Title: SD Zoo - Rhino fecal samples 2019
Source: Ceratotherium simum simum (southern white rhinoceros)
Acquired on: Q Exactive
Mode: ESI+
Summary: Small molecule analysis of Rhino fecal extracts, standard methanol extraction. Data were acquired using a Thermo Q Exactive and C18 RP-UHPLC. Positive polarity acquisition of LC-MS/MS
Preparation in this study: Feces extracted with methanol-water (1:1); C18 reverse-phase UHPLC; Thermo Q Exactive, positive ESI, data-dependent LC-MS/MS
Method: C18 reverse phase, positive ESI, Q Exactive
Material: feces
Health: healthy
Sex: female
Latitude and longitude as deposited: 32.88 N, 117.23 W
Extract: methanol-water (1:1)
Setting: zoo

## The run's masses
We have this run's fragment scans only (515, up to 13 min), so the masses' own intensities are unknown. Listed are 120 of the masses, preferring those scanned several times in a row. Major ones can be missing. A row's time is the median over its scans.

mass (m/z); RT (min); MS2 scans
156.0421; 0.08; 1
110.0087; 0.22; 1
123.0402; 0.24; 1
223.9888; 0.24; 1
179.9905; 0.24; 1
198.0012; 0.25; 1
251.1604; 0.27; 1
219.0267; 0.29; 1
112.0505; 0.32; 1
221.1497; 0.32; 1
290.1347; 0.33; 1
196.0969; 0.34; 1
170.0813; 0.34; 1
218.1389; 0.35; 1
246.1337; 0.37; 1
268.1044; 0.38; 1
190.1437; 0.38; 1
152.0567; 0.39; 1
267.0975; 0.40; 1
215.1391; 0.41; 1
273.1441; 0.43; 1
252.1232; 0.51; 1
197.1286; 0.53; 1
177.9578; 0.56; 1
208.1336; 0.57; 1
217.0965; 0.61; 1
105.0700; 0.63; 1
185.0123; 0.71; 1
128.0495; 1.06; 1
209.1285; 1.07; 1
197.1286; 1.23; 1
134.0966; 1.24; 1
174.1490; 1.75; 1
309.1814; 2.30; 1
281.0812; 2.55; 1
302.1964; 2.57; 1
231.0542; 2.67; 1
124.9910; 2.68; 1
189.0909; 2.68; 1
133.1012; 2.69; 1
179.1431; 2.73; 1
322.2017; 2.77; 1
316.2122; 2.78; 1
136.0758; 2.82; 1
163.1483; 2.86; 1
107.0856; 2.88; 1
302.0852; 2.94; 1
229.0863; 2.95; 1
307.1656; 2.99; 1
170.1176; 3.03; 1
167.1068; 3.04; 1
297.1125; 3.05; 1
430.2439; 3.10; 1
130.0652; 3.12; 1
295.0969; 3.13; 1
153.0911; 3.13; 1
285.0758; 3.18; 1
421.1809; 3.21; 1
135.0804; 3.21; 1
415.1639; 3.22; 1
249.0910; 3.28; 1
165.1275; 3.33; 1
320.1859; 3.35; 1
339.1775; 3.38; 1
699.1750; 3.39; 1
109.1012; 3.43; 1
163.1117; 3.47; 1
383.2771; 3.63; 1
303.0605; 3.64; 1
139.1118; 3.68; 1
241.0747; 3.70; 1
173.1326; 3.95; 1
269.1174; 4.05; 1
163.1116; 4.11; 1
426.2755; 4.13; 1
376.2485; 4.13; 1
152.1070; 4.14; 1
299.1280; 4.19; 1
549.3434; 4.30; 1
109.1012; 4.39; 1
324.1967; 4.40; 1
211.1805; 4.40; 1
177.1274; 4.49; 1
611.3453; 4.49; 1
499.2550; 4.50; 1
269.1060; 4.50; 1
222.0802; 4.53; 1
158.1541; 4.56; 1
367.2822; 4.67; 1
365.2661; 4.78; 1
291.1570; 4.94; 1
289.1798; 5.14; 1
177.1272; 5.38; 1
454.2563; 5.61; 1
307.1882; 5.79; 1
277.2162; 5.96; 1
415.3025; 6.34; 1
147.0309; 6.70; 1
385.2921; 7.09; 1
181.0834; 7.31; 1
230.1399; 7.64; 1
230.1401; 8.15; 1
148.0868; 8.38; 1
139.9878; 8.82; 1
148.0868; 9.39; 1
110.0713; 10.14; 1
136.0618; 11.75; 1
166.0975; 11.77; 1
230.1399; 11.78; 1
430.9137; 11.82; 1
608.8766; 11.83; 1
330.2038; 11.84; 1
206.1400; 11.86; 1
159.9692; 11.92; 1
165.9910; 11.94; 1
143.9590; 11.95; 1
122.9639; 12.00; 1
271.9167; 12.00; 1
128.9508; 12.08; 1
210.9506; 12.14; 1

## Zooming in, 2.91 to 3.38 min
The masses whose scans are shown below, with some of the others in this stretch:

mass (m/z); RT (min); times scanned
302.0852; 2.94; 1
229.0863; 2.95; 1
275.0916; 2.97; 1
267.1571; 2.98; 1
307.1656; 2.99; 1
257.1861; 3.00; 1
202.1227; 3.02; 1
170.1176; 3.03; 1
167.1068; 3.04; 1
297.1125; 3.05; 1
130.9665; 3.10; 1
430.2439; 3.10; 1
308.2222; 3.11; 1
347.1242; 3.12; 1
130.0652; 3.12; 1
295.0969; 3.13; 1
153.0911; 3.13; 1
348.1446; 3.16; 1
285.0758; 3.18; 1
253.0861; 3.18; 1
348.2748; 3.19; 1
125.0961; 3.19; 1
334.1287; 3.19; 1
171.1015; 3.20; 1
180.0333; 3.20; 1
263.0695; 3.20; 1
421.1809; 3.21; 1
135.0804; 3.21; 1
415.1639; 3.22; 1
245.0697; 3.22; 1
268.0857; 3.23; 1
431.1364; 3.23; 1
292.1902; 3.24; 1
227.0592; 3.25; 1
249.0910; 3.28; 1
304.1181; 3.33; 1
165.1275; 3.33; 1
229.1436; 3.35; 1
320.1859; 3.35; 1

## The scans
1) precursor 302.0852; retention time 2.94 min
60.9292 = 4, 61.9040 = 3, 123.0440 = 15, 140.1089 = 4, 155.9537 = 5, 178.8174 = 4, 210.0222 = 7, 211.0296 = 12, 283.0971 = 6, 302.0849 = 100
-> Candidate ion formulas, none certain: C16H16NO3S+ 0.55. If right, neutral C16H15NO3S, [M+H]+. Assuming C16H16NO3S+: peaks explained: 210.0222 C9H8NO3S+, 123.0440 C7H7O2+.

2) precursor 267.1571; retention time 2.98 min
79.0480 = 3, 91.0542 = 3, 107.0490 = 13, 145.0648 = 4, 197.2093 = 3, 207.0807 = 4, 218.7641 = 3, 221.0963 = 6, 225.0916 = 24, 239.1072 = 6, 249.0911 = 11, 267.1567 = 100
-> Ion formula C13H24NaO4+; adduct and structure open. This ion alone may not settle the call.

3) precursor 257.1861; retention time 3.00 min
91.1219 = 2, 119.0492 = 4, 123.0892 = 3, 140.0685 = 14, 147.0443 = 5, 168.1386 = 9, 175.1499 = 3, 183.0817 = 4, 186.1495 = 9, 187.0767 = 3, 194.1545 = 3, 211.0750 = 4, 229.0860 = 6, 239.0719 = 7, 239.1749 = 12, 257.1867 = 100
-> Mass differences fit H2O to 239.1749. Best ion formula, uncertain: C13H25N2O3+. This scan alone may not settle the call.

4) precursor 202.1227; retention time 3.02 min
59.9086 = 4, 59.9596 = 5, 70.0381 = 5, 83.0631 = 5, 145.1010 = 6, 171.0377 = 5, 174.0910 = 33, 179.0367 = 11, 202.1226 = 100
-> Mass differences fit C2H4 to 174.0910. Assigned product ions: 174.0910 C11H12NO+, 145.1010 C11H13+. Ion C13H16NO+, likely [M+H]+ of C13H15NO; structure open. Estimated probability 0.78.
Candidates for C13H15NO [M+H]+, with the chance of each:
  6-ethoxy-2,4-dimethylquinoline, CCOc1ccc2nc(C)cc(C)c2c1 (0.20)
  3-ethoxy-1,8-dimethylisoquinoline, CCOc1cc2cccc(C)c2c(C)n1 (0.07)
  2-ethoxy-4,8-dimethylquinoline, CCOc1cc(C)c2cccc(C)c2n1 (0.05)
  none of these (0.68)

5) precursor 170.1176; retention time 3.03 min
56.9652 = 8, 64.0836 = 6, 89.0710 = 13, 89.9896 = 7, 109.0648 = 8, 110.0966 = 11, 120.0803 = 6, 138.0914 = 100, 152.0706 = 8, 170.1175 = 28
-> Mass differences fit CH4O to 138.0914, C2H4O2 to 110.0966. Fragment formulas: 138.0914 C8H12NO+, 120.0803 C8H10N+, 110.0966 C7H12N+, 109.0648 C7H9O+. Ion C9H16NO2+, likely [M+H]+ of C9H15NO2; structure open. Estimated probability 0.72.

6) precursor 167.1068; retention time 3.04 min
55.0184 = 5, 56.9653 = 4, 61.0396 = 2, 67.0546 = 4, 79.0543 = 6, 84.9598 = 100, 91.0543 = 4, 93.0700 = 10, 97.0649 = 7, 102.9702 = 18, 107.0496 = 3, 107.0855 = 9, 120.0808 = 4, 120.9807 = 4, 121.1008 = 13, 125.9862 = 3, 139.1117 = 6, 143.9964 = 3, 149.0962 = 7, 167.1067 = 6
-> Mass differences fit CH2O2 to 121.1008. Fragments: 149.0962 C10H13O+, 139.1117 C9H15O+, 121.1008 C9H13+, 107.0855 C8H11+, 97.0649 C6H9O+, 93.0700 C7H9+. Ion formula C10H15O2+; adduct and structure open. Much of the strong signal is not assigned to this ion.

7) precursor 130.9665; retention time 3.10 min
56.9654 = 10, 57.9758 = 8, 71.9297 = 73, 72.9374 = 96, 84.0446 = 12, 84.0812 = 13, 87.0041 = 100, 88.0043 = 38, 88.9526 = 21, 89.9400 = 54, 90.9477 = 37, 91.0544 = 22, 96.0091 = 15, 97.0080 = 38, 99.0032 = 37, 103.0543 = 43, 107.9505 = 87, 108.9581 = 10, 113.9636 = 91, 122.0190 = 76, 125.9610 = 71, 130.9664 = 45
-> Likely iron adduct ion: FeC2H5NO2+. Estimated probability 0.97.

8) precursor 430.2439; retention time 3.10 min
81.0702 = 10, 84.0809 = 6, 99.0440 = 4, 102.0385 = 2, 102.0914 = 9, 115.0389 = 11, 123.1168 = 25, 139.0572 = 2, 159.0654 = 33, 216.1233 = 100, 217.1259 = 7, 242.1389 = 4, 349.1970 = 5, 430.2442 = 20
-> Likely COC(=O)CCC(=O)OCCN1C(C)(C)CC(OC(=O)CCC(=O)OC)CC1(C)C (C21H35NO8, [M+H]+). Estimated probability 0.78. Likely class: Carboxylic acids and derivatives.
Candidates for C21H35NO8 [M+H]+, with the chance of each:
  COC(=O)CCC(=O)OCCN1C(C)(C)CC(OC(=O)CCC(=O)OC)CC1(C)C (0.78)
  none of these (0.22)

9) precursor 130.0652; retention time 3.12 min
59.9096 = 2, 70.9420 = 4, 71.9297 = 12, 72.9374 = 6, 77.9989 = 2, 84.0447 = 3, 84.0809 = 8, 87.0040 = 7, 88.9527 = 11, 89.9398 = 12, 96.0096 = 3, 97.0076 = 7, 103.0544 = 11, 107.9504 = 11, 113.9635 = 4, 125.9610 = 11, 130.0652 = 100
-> Mass differences fit HCN to 103.0544. Best ion formula, uncertain: C9H8N+.

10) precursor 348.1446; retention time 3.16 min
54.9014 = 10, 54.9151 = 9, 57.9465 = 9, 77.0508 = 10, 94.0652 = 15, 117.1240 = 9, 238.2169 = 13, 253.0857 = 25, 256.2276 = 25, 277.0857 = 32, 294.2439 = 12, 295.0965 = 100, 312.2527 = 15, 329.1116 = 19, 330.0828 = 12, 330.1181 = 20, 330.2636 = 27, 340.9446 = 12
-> Fragments: 295.0965 C18H15O4+, 277.0857 C18H13O3+, 253.0857 C16H13O3+. Ion C18H22NO6+, likely [M+NH4]+ of C18H18O6; structure open. Estimated probability 0.82.
Candidates for C18H18O6 [M+NH4]+, with the chance of each:
  O=C(O)CCc1ccc(O)c(-c2cc(CCC(=O)O)ccc2O)c1 (0.11)
  none of these (0.89)

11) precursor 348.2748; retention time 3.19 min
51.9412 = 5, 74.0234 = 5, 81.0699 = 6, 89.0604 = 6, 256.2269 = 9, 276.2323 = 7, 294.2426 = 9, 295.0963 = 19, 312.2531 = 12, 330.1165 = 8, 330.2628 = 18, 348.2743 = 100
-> Mass differences fit 2 H2O to 312.2531, 3 H2O to 294.2426. Fragments: 312.2531 C18H34NO3+, 294.2426 C18H32NO2+, 276.2323 C18H30NO+, 256.2269 C15H30NO2+, 81.0699 C6H9+, 74.0234 C2H4NO2+. Best ion formula, uncertain: C18H38NO5+. Estimated probability 0.74.
Candidates for C18H37NO5 [M+H]+, with the chance of each:
  OCCCCCCCCCCCCC(O)C1NC(CO)C(O)C1O (0.14)
  Broussonetine M, OCCCC(O)CCCCCCCCCC1NC(CO)C(O)C1O (0.07)
  OCCCCC(O)CCCCCCCCC1NC(CO)C(O)C1O (0.03)
  none of these (0.76)

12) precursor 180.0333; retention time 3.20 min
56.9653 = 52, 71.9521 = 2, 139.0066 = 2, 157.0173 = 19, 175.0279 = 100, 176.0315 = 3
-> Likely calcium adduct ion: CaC7H10NO2+. Estimated probability 0.60.

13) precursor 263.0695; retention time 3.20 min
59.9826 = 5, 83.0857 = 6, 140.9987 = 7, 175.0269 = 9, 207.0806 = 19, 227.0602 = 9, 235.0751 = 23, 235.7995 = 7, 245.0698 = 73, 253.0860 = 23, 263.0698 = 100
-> Mass differences fit CO to 235.0751. Best ion formula, uncertain: C17H11O3+. This scan alone may not settle the call.

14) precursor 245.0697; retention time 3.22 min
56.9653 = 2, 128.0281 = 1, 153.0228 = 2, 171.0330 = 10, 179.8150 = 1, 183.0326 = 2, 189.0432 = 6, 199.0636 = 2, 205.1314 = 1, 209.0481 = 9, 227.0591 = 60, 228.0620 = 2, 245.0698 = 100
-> Likely metal adduct ion. Estimated probability 0.92.

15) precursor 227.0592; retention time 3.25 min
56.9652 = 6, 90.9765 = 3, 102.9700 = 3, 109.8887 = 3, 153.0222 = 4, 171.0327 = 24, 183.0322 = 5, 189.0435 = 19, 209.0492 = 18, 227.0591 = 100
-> Likely metal adduct ion. Estimated probability 0.97.

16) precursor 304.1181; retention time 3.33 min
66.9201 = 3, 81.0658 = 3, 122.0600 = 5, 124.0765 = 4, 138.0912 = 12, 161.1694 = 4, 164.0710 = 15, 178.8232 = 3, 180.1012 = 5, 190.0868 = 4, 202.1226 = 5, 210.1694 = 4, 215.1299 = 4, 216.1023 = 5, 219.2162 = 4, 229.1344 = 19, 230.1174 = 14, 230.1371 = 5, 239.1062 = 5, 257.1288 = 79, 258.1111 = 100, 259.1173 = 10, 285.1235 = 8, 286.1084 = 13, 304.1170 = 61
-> Mass differences fit H2O to 286.1084, C2H2O3 to 230.1174. Low-mass fragments fit 138.0912 C8H12NO+, 122.0600 C7H8NO+.

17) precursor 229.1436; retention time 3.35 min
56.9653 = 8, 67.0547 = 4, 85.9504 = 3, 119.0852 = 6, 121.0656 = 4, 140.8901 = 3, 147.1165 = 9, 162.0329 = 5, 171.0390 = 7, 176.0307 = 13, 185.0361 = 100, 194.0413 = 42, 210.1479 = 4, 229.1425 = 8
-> Best ion formula, uncertain: C12H21O4+. This ion alone may not settle the call. Much of the strong signal is not assigned to this ion.

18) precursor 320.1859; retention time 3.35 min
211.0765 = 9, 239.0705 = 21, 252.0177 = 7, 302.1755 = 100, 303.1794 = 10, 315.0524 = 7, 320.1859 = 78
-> Mass differences fit H2O to 302.1755. Ion C18H26NO4+, likely [M+H]+ of C18H25NO4; structure open. Estimated probability 0.74.

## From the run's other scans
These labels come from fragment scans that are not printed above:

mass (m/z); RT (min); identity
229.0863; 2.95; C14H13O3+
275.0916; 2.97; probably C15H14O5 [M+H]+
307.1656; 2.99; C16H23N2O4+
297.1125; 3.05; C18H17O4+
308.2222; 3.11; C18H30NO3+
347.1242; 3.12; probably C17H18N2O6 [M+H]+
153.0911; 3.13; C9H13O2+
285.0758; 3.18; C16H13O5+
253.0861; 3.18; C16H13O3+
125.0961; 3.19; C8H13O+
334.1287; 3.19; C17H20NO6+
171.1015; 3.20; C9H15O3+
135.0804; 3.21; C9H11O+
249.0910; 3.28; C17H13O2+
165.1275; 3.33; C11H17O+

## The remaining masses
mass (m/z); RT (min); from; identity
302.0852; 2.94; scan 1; unlabelled
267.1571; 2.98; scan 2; probably C13H24NaO4+
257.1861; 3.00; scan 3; tentatively C13H25N2O3+
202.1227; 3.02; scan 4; probably C13H15NO [M+H]+
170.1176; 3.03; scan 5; probably C9H15NO2 [M+H]+
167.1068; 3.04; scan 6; probably C10H15O2+ (the spectrum may be mixed)
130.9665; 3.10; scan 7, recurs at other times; probably an iron adduct ion (perhaps background, or a peak's tail)
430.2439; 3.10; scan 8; likely COC(=O)CCC(=O)OCCN1C(C)(C)CC(OC(=O)CCC(=O)OC)CC1(C)C, C21H35NO8 [M+H]+, usually a lab contaminant
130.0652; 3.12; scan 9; tentatively C9H8N+
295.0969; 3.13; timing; probably [M+H-2H2O]+ of the molecule that gives 348.1446 (C18H18O6)
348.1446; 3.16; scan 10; probably C18H18O6 [M+NH4]+
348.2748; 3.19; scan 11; tentatively C18H38NO5+
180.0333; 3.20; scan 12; probably a calcium adduct ion
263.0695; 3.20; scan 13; tentatively C17H11O3+
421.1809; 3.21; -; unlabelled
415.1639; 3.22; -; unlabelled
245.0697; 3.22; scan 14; probably a metal adduct ion
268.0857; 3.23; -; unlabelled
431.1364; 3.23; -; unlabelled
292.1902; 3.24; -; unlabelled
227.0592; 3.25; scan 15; probably a metal adduct ion
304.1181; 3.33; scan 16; unlabelled
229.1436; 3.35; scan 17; tentatively C12H21O4+ (the spectrum may be mixed)
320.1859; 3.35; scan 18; probably C18H25NO4 [M+H]+

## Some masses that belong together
- At 3.16 min, 2 masses probably come from one molecule, C18H18O6: 348.1446 [M+NH4]+ and 295.0969 [M+H-2H2O]+.